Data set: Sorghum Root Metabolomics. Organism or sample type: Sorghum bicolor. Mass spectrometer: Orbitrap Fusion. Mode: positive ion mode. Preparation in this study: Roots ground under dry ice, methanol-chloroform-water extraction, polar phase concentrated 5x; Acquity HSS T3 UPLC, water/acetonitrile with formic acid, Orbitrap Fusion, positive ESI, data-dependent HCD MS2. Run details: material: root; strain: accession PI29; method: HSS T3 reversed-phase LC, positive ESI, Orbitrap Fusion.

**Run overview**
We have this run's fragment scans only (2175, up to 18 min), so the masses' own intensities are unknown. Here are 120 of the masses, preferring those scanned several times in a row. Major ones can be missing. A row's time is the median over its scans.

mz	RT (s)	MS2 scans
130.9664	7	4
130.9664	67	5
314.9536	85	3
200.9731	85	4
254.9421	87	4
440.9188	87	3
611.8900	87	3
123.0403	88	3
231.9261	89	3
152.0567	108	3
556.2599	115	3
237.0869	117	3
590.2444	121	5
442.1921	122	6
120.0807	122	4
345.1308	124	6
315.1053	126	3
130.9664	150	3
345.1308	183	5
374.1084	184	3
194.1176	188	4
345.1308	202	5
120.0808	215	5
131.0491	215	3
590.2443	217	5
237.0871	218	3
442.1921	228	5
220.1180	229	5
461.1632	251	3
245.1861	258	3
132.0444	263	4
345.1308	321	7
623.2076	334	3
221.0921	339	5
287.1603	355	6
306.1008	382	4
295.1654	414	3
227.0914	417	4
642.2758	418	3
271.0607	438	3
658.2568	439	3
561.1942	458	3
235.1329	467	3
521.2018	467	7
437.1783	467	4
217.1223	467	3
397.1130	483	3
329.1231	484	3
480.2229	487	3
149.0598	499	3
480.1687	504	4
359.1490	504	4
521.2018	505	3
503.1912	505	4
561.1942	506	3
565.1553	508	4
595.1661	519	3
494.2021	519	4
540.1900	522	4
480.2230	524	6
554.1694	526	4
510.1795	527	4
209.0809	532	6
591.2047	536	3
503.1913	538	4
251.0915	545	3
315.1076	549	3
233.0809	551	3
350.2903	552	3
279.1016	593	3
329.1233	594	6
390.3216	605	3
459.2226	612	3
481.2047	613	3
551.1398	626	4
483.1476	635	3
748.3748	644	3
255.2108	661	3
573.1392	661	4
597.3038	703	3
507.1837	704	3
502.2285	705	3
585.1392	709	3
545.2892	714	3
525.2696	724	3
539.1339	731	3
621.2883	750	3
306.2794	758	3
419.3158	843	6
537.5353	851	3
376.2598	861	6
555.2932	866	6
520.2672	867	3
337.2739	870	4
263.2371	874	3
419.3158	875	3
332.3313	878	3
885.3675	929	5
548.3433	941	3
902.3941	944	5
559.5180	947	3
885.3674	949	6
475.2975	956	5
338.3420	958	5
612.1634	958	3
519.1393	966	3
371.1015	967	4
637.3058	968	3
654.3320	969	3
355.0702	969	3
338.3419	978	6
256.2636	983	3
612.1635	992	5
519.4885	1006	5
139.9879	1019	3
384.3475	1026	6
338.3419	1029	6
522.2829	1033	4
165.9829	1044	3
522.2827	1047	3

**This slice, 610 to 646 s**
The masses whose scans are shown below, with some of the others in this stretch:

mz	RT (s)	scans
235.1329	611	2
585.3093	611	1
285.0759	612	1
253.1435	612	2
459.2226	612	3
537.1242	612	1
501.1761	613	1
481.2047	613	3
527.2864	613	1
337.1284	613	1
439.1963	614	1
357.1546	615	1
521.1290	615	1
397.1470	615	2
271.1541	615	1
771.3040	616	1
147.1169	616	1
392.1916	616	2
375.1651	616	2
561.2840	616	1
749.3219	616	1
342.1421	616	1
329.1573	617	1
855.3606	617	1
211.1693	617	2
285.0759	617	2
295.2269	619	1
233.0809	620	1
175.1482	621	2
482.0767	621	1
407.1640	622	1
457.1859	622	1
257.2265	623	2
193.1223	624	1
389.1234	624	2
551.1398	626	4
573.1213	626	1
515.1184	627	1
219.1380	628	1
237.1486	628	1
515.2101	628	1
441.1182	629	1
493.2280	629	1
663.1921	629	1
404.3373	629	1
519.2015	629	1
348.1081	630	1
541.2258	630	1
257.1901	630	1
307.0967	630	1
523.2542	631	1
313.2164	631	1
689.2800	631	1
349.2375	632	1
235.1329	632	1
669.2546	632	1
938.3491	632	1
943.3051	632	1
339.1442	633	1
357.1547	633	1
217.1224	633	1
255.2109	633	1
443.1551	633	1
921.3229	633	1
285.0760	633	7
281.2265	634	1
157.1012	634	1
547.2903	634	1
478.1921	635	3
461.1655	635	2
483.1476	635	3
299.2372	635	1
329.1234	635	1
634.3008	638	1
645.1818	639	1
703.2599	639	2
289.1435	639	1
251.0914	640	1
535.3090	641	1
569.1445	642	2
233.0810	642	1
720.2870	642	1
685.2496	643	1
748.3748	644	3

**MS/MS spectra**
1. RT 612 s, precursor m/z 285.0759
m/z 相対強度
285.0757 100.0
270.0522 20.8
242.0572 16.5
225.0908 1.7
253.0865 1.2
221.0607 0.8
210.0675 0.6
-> Tentatively Acacetin, COc1ccc(-c2cc(=O)c3c(O)cc(O)cc3o2)cc1 or a related isomer (C16H12O5, [M+H]+).
Peak formulas, by exact mass: 242.0572 C14H10O4+•; 270.0522 C15H10O5+•; 285.0757 C16H13O5+ precursor
Chance of each structure for C16H12O5 [M+H]+: Acacetin, COc1ccc(-c2cc(=O)c3c(O)cc(O)cc3o2)cc1: 0.21; Genkwanin, COc1cc(O)c2c(=O)cc(-c3ccc(O)cc3)oc2c1: 0.08; none of these: 0.71

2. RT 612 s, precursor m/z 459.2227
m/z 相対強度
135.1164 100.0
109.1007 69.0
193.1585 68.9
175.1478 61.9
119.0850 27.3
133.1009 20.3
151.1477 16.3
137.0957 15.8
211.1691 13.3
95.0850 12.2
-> Tentatively CC1=CC(=O)CC(C)(C)C1CCC(C)OC1OC(COC(=O)CC(=O)O)C(O)C(O)C1O or a related isomer (C22H34O10, [M+H]+).
Peak formulas, by exact mass: 95.0850 C7H11+; 109.1007 C8H13+; 119.0850 C9H11+; 133.1009 C10H13+; 135.1164 C10H15+; 137.0957 C9H13O+; 151.1477 C11H19+; 175.1478 C13H19+; 193.1585 C13H21O+; 211.1691 C13H23O2+

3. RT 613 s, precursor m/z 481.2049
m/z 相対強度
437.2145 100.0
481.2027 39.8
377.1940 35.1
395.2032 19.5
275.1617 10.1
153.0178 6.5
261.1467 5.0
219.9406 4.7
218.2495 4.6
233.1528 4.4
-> Elutes with scan 2, and together they fit one molecule, C22H34O10, as [M+H]+ there and [M+Na]+ here. The ion is then C22H34NaO10+.

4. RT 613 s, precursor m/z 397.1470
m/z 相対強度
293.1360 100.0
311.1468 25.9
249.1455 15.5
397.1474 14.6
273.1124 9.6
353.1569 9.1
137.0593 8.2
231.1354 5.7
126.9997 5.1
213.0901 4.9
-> Composition C17H26NaO9+; not identified further. Possibly formed in the source.

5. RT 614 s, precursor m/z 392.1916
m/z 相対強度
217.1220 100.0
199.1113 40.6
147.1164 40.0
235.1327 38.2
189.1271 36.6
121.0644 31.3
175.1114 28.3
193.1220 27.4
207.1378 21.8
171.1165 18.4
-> [M+NH4]+ of C17H26O9; probably CC(CC=CCC(C)C(CC(=O)O)OC(=O)CC(=O)O)C(O)CC(=O)O or a near isomer.
Peak formulas, by exact mass: 121.0644 C8H9O+; 147.1164 C11H15+; 171.1165 C13H15+; 175.1114 C12H15O+; 189.1271 C13H17O+; 193.1220 C12H17O2+; 199.1113 C14H15O+; 207.1378 C13H19O2+; 217.1220 C14H17O2+; 235.1327 C14H19O3+

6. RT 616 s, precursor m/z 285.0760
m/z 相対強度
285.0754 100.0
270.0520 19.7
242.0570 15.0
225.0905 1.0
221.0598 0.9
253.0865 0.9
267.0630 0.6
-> Tentatively Acacetin, COc1ccc(-c2cc(=O)c3c(O)cc(O)cc3o2)cc1 or a related isomer (C16H12O5, [M+H]+).
Peak formulas, by exact mass: 221.0598 C15H9O2+ (loss of CH2O2 + H2O); 242.0570 C14H10O4+•; 270.0520 C15H10O5+•; 285.0754 C16H13O5+ precursor
Chance of each structure for C16H12O5 [M+H]+: Acacetin, COc1ccc(-c2cc(=O)c3c(O)cc(O)cc3o2)cc1: 0.21; Genkwanin, COc1cc(O)c2c(=O)cc(-c3ccc(O)cc3)oc2c1: 0.08; none of these: 0.71

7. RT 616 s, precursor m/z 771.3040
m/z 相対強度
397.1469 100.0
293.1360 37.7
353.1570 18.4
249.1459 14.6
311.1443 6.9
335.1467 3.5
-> Elutes with scan 5, and the two masses fit one molecule, C17H26O9, as [M+NH4]+ there and [2M+Na]+ here. The ion is then C34H52NaO18+.
Peak formulas, by exact mass: 249.1459 C13H22NaO3+; 397.1469 C19H25O9+

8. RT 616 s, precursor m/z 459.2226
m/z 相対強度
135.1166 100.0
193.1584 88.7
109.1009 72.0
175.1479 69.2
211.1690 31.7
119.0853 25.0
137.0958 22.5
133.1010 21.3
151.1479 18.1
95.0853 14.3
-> Tentatively CC1=CC(=O)CC(C)(C)C1CCC(C)OC1OC(COC(=O)CC(=O)O)C(O)C(O)C1O or a related isomer (C22H34O10, [M+H]+).
Peak formulas, by exact mass: 95.0853 C7H11+; 109.1009 C8H13+; 119.0853 C9H11+; 133.1010 C10H13+; 135.1166 C10H15+; 137.0958 C9H13O+; 151.1479 C11H19+; 175.1479 C13H19+; 193.1584 C13H21O+; 211.1690 C13H23O2+

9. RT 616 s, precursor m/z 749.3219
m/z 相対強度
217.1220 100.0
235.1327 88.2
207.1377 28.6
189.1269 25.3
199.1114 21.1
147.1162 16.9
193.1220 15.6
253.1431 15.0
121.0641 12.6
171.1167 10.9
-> Comes out with scan 5, and together they fit one molecule, C17H26O9, as [M+NH4]+ there and [2M+H]+ here. The ion is then C34H53O18+.
Peak formulas, by exact mass: 121.0641 C8H9O+; 147.1162 C11H15+; 171.1167 C13H15+; 189.1269 C13H17O+; 193.1220 C12H17O2+; 199.1114 C14H15O+; 207.1377 C13H19O2+; 217.1220 C14H17O2+; 235.1327 C14H19O3+; 253.1431 C14H21O4+

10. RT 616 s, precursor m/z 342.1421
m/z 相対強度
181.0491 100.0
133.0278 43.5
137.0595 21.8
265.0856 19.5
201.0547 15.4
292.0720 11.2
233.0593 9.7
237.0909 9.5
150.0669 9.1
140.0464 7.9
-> Composition C20H21O5+; not identified further. The selected precursor is its M+1 isotope peak.

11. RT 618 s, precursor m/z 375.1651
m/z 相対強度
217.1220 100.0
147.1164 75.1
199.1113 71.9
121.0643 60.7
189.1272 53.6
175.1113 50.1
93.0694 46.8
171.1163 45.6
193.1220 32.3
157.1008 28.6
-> Elutes with scan 5, and together they fit one molecule, C17H26O9, as [M+NH4]+ there and [M+H]+ here. Tentatively CC(CC=CCC(C)C(CC(=O)O)OC(=O)CC(=O)O)C(O)CC(=O)O or a related isomer (C17H26O9, [M+H]+).
Peak formulas, by exact mass: 93.0694 C7H9+; 121.0643 C8H9O+; 147.1164 C11H15+; 157.1008 C12H13+; 171.1163 C13H15+; 175.1113 C12H15O+; 189.1272 C13H17O+; 193.1220 C12H17O2+; 199.1113 C14H15O+; 217.1220 C14H17O2+

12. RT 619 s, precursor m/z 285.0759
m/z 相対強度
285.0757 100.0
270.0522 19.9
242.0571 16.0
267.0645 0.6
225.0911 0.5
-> Tentatively Acacetin, COc1ccc(-c2cc(=O)c3c(O)cc(O)cc3o2)cc1 or a related isomer (C16H12O5, [M+H]+).
Peak formulas, by exact mass: 242.0571 C14H10O4+•; 270.0522 C15H10O5+•; 285.0757 C16H13O5+ precursor
Chance of each structure for C16H12O5 [M+H]+: Acacetin, COc1ccc(-c2cc(=O)c3c(O)cc(O)cc3o2)cc1: 0.21; Genkwanin, COc1cc(O)c2c(=O)cc(-c3ccc(O)cc3)oc2c1: 0.08; none of these: 0.71

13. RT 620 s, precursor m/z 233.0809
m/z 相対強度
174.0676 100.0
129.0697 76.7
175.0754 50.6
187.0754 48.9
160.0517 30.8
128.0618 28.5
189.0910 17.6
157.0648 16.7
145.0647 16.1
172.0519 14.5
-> C13H13O4+; most likely C13H12O4 as [M+H]+. No structure assigned.
Peak formulas, by exact mass: 128.0618 C10H8+•; 129.0697 C10H9+; 145.0647 C10H9O+ (loss of C3H4O3); 157.0648 C11H9O+ (loss of C2H4O3); 160.0517 C10H8O2+•; 172.0519 C11H8O2+•; 174.0676 C11H10O2+•; 175.0754 C11H11O2+ (loss of C2H2O2); 187.0754 C12H11O2+ (loss of CH2O2); 189.0910 C12H13O2+ (loss of CO2)

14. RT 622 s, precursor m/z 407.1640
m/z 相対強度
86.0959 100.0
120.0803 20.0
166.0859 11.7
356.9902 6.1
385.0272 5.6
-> Small ions: 166.0859 C9H12NO2+, 120.0803 C8H10N+, 86.0959 C5H12N+. Formula candidates: C20H27N2O5S+ 0.24. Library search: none.

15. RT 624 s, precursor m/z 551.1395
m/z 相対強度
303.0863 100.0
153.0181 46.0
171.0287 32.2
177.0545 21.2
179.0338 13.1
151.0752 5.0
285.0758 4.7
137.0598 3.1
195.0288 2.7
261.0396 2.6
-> C25H27O14+; most likely C25H26O14 as [M+H]+. No structure assigned.
Peak formulas, by exact mass: 151.0752 C9H11O2+; 153.0181 C7H5O4+; 171.0287 C7H7O5+; 177.0545 C10H9O3+; 179.0338 C9H7O4+
Chance of each structure for C25H26O14 [M+H]+: COc1ccc(C2CC(=O)c3c(O)cc(OC4OC(COC(=O)CC(=O)O)C(O)C(O)C4O)cc3O2)cc1O (in silico): 0.19; none of these: 0.81

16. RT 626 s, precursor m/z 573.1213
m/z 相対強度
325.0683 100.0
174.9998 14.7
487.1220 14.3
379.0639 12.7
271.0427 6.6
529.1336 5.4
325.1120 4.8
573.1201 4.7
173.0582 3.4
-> Comes out with scan 15, and the two masses fit one molecule, C25H26O14, as [M+H]+ there and [M+Na]+ here. The ion is then C25H26NaO14+.

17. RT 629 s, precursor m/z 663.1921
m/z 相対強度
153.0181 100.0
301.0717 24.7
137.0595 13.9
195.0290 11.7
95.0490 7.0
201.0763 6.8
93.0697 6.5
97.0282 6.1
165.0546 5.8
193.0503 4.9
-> Best ion formula, uncertain: C31H35O16+.
Peak formulas, by exact mass: 93.0697 C7H9+; 95.0490 C6H7O+; 97.0282 C5H5O2+; 137.0595 C8H9O2+; 153.0181 C7H5O4+; 165.0546 C9H9O3+; 195.0290 C9H7O5+

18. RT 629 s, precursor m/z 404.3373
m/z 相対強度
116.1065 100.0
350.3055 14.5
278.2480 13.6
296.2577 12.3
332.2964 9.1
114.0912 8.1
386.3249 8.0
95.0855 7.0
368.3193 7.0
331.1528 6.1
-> C22H46NO5+; most likely C22H45NO5 as [M+H]+. No structure assigned.
Peak formulas, by exact mass: 95.0855 C7H11+; 114.0912 C6H12NO+; 116.1065 C6H14NO+; 386.3249 C22H44NO4+ (loss of H2O)

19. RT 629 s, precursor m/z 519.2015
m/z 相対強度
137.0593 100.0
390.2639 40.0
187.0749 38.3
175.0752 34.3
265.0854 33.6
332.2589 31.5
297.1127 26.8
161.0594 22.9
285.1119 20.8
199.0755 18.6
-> C30H31O8+; most likely C30H30O8 as [M+H]+. No structure assigned.
Peak formulas, by exact mass: 137.0593 C8H9O2+; 161.0594 C10H9O2+; 175.0752 C11H11O2+; 187.0749 C12H11O2+; 199.0755 C13H11O2+; 265.0854 C17H13O3+; 285.1119 C17H17O4+

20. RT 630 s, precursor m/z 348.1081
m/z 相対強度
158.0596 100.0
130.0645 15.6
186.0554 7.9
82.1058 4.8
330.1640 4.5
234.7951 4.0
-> Composition C17H18NO7+; not identified further.
Peak formulas, by exact mass: 130.0645 C9H8N+; 158.0596 C10H8NO+

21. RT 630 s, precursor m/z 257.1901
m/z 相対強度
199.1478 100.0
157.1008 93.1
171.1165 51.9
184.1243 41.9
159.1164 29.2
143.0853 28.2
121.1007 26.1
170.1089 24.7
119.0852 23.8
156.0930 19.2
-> Composition C18H25O+; not identified further.
Peak formulas, by exact mass: 119.0852 C9H11+; 121.1007 C9H13+; 143.0853 C11H11+; 156.0930 C12H12+•; 157.1008 C12H13+; 159.1164 C12H15+ (loss of C6H10O); 170.1089 C13H14+•; 171.1165 C13H15+ (loss of C5H10O); 184.1243 C14H16+•; 199.1478 C15H19+ (loss of C3H6O)

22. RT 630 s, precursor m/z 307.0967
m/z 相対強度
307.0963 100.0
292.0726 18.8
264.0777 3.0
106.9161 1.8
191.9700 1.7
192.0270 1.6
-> Best ion formula, uncertain: C19H15O4+.
Peak formulas, by exact mass: 264.0777 C17H12O3+•; 292.0726 C18H12O4+•; 307.0963 C19H15O4+ precursor
Chance of each structure for C19H14O4 [M+H]+: 5-hydroxy-9-methoxy-6-methylbenzo[c]xanthen-7-one, COc1ccc2oc3c(c(C)c(O)c4ccccc43)c(=O)c2c1: 0.11; 3,11-dimethoxybenzo[a]xanthen-12-one, COc1ccc2c(ccc3oc4cccc(OC)c4c(=O)c32)c1: 0.03; none of these: 0.86

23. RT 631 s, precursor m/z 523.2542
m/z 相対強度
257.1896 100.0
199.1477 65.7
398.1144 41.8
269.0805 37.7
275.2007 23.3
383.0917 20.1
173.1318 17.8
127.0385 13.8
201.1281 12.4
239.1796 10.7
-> Best ion formula, uncertain: C27H39O10+.
Peak formulas, by exact mass: 127.0385 C6H7O3+; 173.1318 C13H17+; 199.1477 C15H19+; 239.1796 C18H23+; 257.1896 C18H25O+; 269.0805 C16H13O4+

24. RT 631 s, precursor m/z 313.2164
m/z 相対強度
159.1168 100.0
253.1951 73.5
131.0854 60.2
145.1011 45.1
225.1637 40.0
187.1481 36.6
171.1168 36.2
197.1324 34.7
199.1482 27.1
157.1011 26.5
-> Composition C21H29O2+; not identified further.
Peak formulas, by exact mass: 131.0854 C10H11+; 145.1011 C11H13+; 157.1011 C12H13+; 159.1168 C12H15+; 171.1168 C13H15+; 187.1481 C14H19+; 197.1324 C15H17+; 199.1482 C15H19+; 225.1637 C17H21+ (loss of C4H8O2); 253.1951 C19H25+ (loss of C2H4O2)

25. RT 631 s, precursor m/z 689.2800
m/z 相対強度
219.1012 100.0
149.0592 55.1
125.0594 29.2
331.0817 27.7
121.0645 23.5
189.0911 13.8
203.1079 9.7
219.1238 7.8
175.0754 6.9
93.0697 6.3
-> Small ions: 125.0594 C7H9O2+, 121.0645 C8H9O+, 93.0697 C7H9+. Formula: undetermined. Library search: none.

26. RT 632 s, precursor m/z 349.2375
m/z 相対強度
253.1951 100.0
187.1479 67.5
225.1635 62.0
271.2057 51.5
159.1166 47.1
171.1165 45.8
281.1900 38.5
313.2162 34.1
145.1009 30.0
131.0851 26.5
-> Composition C21H33O4+; not identified further.
Peak formulas, by exact mass: 131.0851 C10H11+; 145.1009 C11H13+; 159.1166 C12H15+; 171.1165 C13H15+; 187.1479 C14H19+; 253.1951 C19H25+; 271.2057 C19H27O+ (loss of C2H6O3); 281.1900 C20H25O+

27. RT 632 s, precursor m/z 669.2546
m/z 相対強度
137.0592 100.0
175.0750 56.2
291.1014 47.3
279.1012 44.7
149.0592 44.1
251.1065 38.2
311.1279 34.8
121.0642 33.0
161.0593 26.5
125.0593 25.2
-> Best ion formula, uncertain: C35H41O13+.
Peak formulas, by exact mass: 121.0642 C8H9O+; 125.0593 C7H9O2+; 137.0592 C8H9O2+; 149.0592 C9H9O2+; 161.0593 C10H9O2+; 175.0750 C11H11O2+; 251.1065 C17H15O2+; 279.1012 C18H15O3+; 291.1014 C19H15O3+

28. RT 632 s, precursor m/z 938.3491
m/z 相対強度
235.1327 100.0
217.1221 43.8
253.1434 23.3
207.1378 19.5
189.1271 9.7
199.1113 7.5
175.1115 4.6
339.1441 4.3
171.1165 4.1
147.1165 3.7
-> Best ion formula, uncertain: C40H60NO24+. Another ion of the same compound would help confirm this.
Peak formulas, by exact mass: 171.1165 C13H15+; 175.1115 C12H15O+; 189.1271 C13H17O+; 199.1113 C14H15O+; 207.1378 C13H19O2+; 217.1221 C14H17O2+; 235.1327 C14H19O3+; 253.1434 C14H21O4+

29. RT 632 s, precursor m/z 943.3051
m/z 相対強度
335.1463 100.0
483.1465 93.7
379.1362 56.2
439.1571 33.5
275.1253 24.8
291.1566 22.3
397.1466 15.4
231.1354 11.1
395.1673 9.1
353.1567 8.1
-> Best ion formula, uncertain: C40H56NaO24+.
Peak formulas, by exact mass: 231.1354 C13H20NaO2+; 275.1253 C14H20NaO4+; 291.1566 C15H24NaO4+; 335.1463 C16H24NaO6+; 353.1567 C16H26NaO7+; 395.1673 C18H28NaO8+; 397.1466 C17H26NaO9+

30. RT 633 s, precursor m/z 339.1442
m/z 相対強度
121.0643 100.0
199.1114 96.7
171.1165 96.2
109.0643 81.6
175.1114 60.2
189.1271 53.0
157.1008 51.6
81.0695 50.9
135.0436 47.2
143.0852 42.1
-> Level 3: related to the [M+H-H2O]+ ion of 7,8-Dihydroxy calonectrin, CC(=O)OCC12C(C=C(C)C(O)C1O)OC1C(OC(C)=O)CC2(C)C12CO2, with -C2H2 (-26.0157 Da). (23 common, 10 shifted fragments) That gives C17H23O7+. The scaffold is a hypothesis.
Peak formulas, by exact mass: 81.0695 C6H9+; 109.0643 C7H9O+; 121.0643 C8H9O+; 143.0852 C11H11+; 157.1008 C12H13+; 171.1165 C13H15+; 175.1114 C12H15O+; 189.1271 C13H17O+; 199.1114 C14H15O+

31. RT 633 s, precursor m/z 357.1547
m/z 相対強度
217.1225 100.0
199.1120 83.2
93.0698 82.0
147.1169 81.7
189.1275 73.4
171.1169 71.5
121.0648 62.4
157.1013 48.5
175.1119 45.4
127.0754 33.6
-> C17H25O8+; most likely C17H24O8 as [M+H]+. No structure assigned.
Peak formulas, by exact mass: 93.0698 C7H9+; 121.0648 C8H9O+; 127.0754 C7H11O2+; 147.1169 C11H15+; 157.1013 C12H13+; 171.1169 C13H15+; 175.1119 C12H15O+; 189.1275 C13H17O+; 199.1120 C14H15O+

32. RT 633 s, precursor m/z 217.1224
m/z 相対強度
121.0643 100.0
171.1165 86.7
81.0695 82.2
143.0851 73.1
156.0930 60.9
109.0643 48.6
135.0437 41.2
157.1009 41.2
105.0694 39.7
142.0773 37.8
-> Composition C14H17O2+; not identified further.
Peak formulas, by exact mass: 81.0695 C6H9+; 105.0694 C8H9+; 109.0643 C7H9O+; 121.0643 C8H9O+ (loss of C6H8O); 135.0437 C8H7O2+ (loss of C6H10); 142.0773 C11H10+•; 143.0851 C11H11+ (loss of C3H6O2); 156.0930 C12H12+•; 157.1009 C12H13+ (loss of C2H4O2); 171.1165 C13H15+ (loss of CH2O2)

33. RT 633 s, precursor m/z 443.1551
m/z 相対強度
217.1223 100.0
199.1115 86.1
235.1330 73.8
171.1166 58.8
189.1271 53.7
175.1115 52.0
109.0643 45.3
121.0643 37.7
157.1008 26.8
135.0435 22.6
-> Small ions: 171.1166 C13H15+, 157.1008 C12H13+, 121.0643 C8H9O+, 109.0643 C7H9O+. Formula: undetermined. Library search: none.

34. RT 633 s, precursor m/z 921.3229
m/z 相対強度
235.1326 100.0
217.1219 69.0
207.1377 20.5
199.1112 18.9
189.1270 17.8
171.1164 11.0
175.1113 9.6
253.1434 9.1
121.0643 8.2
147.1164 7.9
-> Best ion formula, uncertain: C40H57O24+. Another ion of the same compound would help confirm this.
Peak formulas, by exact mass: 121.0643 C8H9O+; 147.1164 C11H15+; 171.1164 C13H15+; 175.1113 C12H15O+; 189.1270 C13H17O+; 199.1112 C14H15O+; 207.1377 C13H19O2+; 217.1219 C14H17O2+; 235.1326 C14H19O3+; 253.1434 C14H21O4+

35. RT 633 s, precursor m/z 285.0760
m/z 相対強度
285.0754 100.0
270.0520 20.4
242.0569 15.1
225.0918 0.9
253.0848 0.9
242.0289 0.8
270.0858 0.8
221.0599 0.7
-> Tentatively Acacetin, COc1ccc(-c2cc(=O)c3c(O)cc(O)cc3o2)cc1 or a related isomer (C16H12O5, [M+H]+).
Peak formulas, by exact mass: 242.0569 C14H10O4+•; 270.0520 C15H10O5+•; 285.0754 C16H13O5+ precursor
Chance of each structure for C16H12O5 [M+H]+: Acacetin, COc1ccc(-c2cc(=O)c3c(O)cc(O)cc3o2)cc1: 0.21; Genkwanin, COc1cc(O)c2c(=O)cc(-c3ccc(O)cc3)oc2c1: 0.08; none of these: 0.71

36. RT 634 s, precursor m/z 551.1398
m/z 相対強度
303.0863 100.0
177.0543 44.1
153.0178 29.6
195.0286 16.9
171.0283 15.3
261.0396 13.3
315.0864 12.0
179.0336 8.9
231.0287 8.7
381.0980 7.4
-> C25H27O14+; most likely C25H26O14 as [M+H]+. No structure assigned.

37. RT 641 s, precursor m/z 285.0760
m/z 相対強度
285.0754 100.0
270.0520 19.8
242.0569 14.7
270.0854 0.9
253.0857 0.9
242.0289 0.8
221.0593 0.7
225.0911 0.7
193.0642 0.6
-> Composition C16H13O5+; not identified further.
Peak formulas, by exact mass: 242.0569 C14H10O4+•; 270.0520 C15H10O5+•; 285.0754 C16H13O5+ precursor

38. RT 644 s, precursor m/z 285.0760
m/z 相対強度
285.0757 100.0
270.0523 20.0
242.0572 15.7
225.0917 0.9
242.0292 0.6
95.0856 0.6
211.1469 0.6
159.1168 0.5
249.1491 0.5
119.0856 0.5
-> Tentatively Acacetin, COc1ccc(-c2cc(=O)c3c(O)cc(O)cc3o2)cc1 or a related isomer (C16H12O5, [M+H]+).
Peak formulas, by exact mass: 242.0572 C14H10O4+•; 270.0523 C15H10O5+•; 285.0757 C16H13O5+ precursor
Chance of each structure for C16H12O5 [M+H]+: Acacetin, COc1ccc(-c2cc(=O)c3c(O)cc(O)cc3o2)cc1: 0.21; Genkwanin, COc1cc(O)c2c(=O)cc(-c3ccc(O)cc3)oc2c1: 0.08; none of these: 0.71

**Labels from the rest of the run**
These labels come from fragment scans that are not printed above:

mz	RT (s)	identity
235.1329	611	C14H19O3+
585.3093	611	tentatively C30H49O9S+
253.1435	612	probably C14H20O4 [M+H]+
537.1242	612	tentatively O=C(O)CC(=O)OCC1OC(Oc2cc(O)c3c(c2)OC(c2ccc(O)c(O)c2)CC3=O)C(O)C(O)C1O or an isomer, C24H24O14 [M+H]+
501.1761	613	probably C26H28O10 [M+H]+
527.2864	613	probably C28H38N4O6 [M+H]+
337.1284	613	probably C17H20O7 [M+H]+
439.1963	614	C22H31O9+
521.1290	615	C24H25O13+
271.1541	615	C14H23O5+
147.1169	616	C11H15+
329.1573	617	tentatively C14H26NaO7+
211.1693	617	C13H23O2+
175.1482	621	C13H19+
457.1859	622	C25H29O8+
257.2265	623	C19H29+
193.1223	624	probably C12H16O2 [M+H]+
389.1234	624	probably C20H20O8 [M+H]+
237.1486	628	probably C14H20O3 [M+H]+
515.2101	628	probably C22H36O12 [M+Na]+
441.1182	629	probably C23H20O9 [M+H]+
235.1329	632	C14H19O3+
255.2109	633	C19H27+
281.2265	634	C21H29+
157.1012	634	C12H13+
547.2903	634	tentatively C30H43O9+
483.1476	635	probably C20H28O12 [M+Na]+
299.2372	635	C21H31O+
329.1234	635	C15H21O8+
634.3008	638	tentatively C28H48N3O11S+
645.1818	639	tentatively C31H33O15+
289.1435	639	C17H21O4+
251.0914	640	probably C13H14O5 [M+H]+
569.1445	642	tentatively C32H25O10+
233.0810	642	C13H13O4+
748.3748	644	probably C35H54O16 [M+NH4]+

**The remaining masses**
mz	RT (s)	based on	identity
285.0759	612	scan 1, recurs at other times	tentatively Acacetin or an isomer, C16H12O5 [M+H]+ (perhaps background, or a peak's tail)
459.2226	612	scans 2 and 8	tentatively CC1=CC(=O)CC(C)(C)C1CCC(C)OC1OC(COC(=O)CC(=O)O)C(O)C(O)C1O or an isomer, C22H34O10 [M+H]+
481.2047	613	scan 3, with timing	probably [M+Na]+ of the molecule that gives 459.2226 (C22H34O10)
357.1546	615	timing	probably [M+H-H2O]+ of the molecule that gives 392.1916 (C17H26O9)
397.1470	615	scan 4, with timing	probably [M+Na]+ of the molecule that gives 392.1916 (C17H26O9)
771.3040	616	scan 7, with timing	probably [2M+Na]+ of the molecule that gives 392.1916 (C17H26O9)
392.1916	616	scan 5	likely CC(CC=CCC(C)C(CC(=O)O)OC(=O)CC(=O)O)C(O)CC(=O)O or an isomer, C17H26O9 [M+NH4]+
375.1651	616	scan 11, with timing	probably [M+H]+ of the molecule that gives 392.1916 (C17H26O9)
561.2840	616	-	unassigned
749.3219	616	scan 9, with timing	probably [2M+H]+ of the molecule that gives 392.1916 (C17H26O9)
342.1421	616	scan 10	perhaps an isotope peak of C20H21O5+
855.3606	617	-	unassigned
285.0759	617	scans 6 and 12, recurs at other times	tentatively Acacetin or an isomer, C16H12O5 [M+H]+ (perhaps background, or a peak's tail)
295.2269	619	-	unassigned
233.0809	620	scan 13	probably C13H12O4 [M+H]+
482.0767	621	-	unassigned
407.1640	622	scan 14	unassigned
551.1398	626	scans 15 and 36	probably C25H26O14 [M+H]+
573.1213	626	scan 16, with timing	probably [M+Na]+ of the molecule that gives 551.1398 (C25H26O14)
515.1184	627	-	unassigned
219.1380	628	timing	probably [M+H-H2O]+ of the molecule that gives 237.1486 (C14H20O3)
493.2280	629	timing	probably [M+H]+ of the molecule that gives 515.2101 (C22H36O12)
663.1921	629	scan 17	tentatively C31H35O16+
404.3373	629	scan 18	probably C22H45NO5 [M+H]+
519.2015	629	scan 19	probably C30H30O8 [M+H]+
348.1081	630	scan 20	C17H18NO7+
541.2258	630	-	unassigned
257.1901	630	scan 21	C18H25O+
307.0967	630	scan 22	tentatively C19H15O4+
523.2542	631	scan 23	tentatively C27H39O10+
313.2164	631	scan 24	C21H29O2+
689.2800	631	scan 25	unassigned
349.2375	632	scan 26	C21H33O4+
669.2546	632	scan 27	tentatively C35H41O13+
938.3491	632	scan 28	tentatively C40H60NO24+
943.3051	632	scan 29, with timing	probably [2M+Na]+ of the molecule that gives 483.1476 (C20H28O12)
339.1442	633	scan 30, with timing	probably [M+H-H2O]+ of the molecule that gives 357.1547 (C17H24O8)
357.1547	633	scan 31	probably C17H24O8 [M+H]+
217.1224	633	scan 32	C14H17O2+
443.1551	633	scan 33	unassigned
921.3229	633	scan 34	tentatively C40H57O24+
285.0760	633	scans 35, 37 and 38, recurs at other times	tentatively Acacetin or an isomer, C16H12O5 [M+H]+ (perhaps background, or a peak's tail)
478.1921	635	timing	probably [M+NH4]+ of the molecule that gives 483.1476 (C20H28O12)
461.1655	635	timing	probably [M+H]+ of the molecule that gives 483.1476 (C20H28O12)
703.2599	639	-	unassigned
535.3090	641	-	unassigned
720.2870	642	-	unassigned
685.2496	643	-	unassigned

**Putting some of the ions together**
- At 612 s, 2 masses probably come from one molecule, tentatively CC1=CC(=O)CC(C)(C)C1CCC(C)OC1OC(COC(=O)CC(=O)O)C(O)C(O)C1O or an isomer (C22H34O10): 459.2226 [M+H]+ and 481.2047 [M+Na]+.
- At 616 s, 6 masses probably come from one molecule, likely CC(CC=CCC(C)C(CC(=O)O)OC(=O)CC(=O)O)C(O)CC(=O)O or an isomer (C17H26O9): 392.1916 [M+NH4]+, 375.1651 [M+H]+, 397.1470 [M+Na]+, 357.1546 [M+H-H2O]+, 749.3219 [2M+H]+ and 771.3040 [2M+Na]+.
- At 626 s, 2 masses probably come from one molecule, C25H26O14: 551.1398 [M+H]+ and 573.1213 [M+Na]+.
- At 628 s, 2 masses probably come from one molecule, C14H20O3: 237.1486 [M+H]+ and 219.1380 [M+H-H2O]+.
- At 628 s, 2 masses probably come from one molecule, C22H36O12: 515.2101 [M+Na]+ and 493.2280 [M+H]+.
- At 633 s, 2 masses probably come from one molecule, C17H24O8: 357.1547 [M+H]+ and 339.1442 [M+H-H2O]+.
- At 635 s, 4 masses probably come from one molecule, C20H28O12: 483.1476 [M+Na]+, 461.1655 [M+H]+, 478.1921 [M+NH4]+ and 943.3051 [2M+Na]+.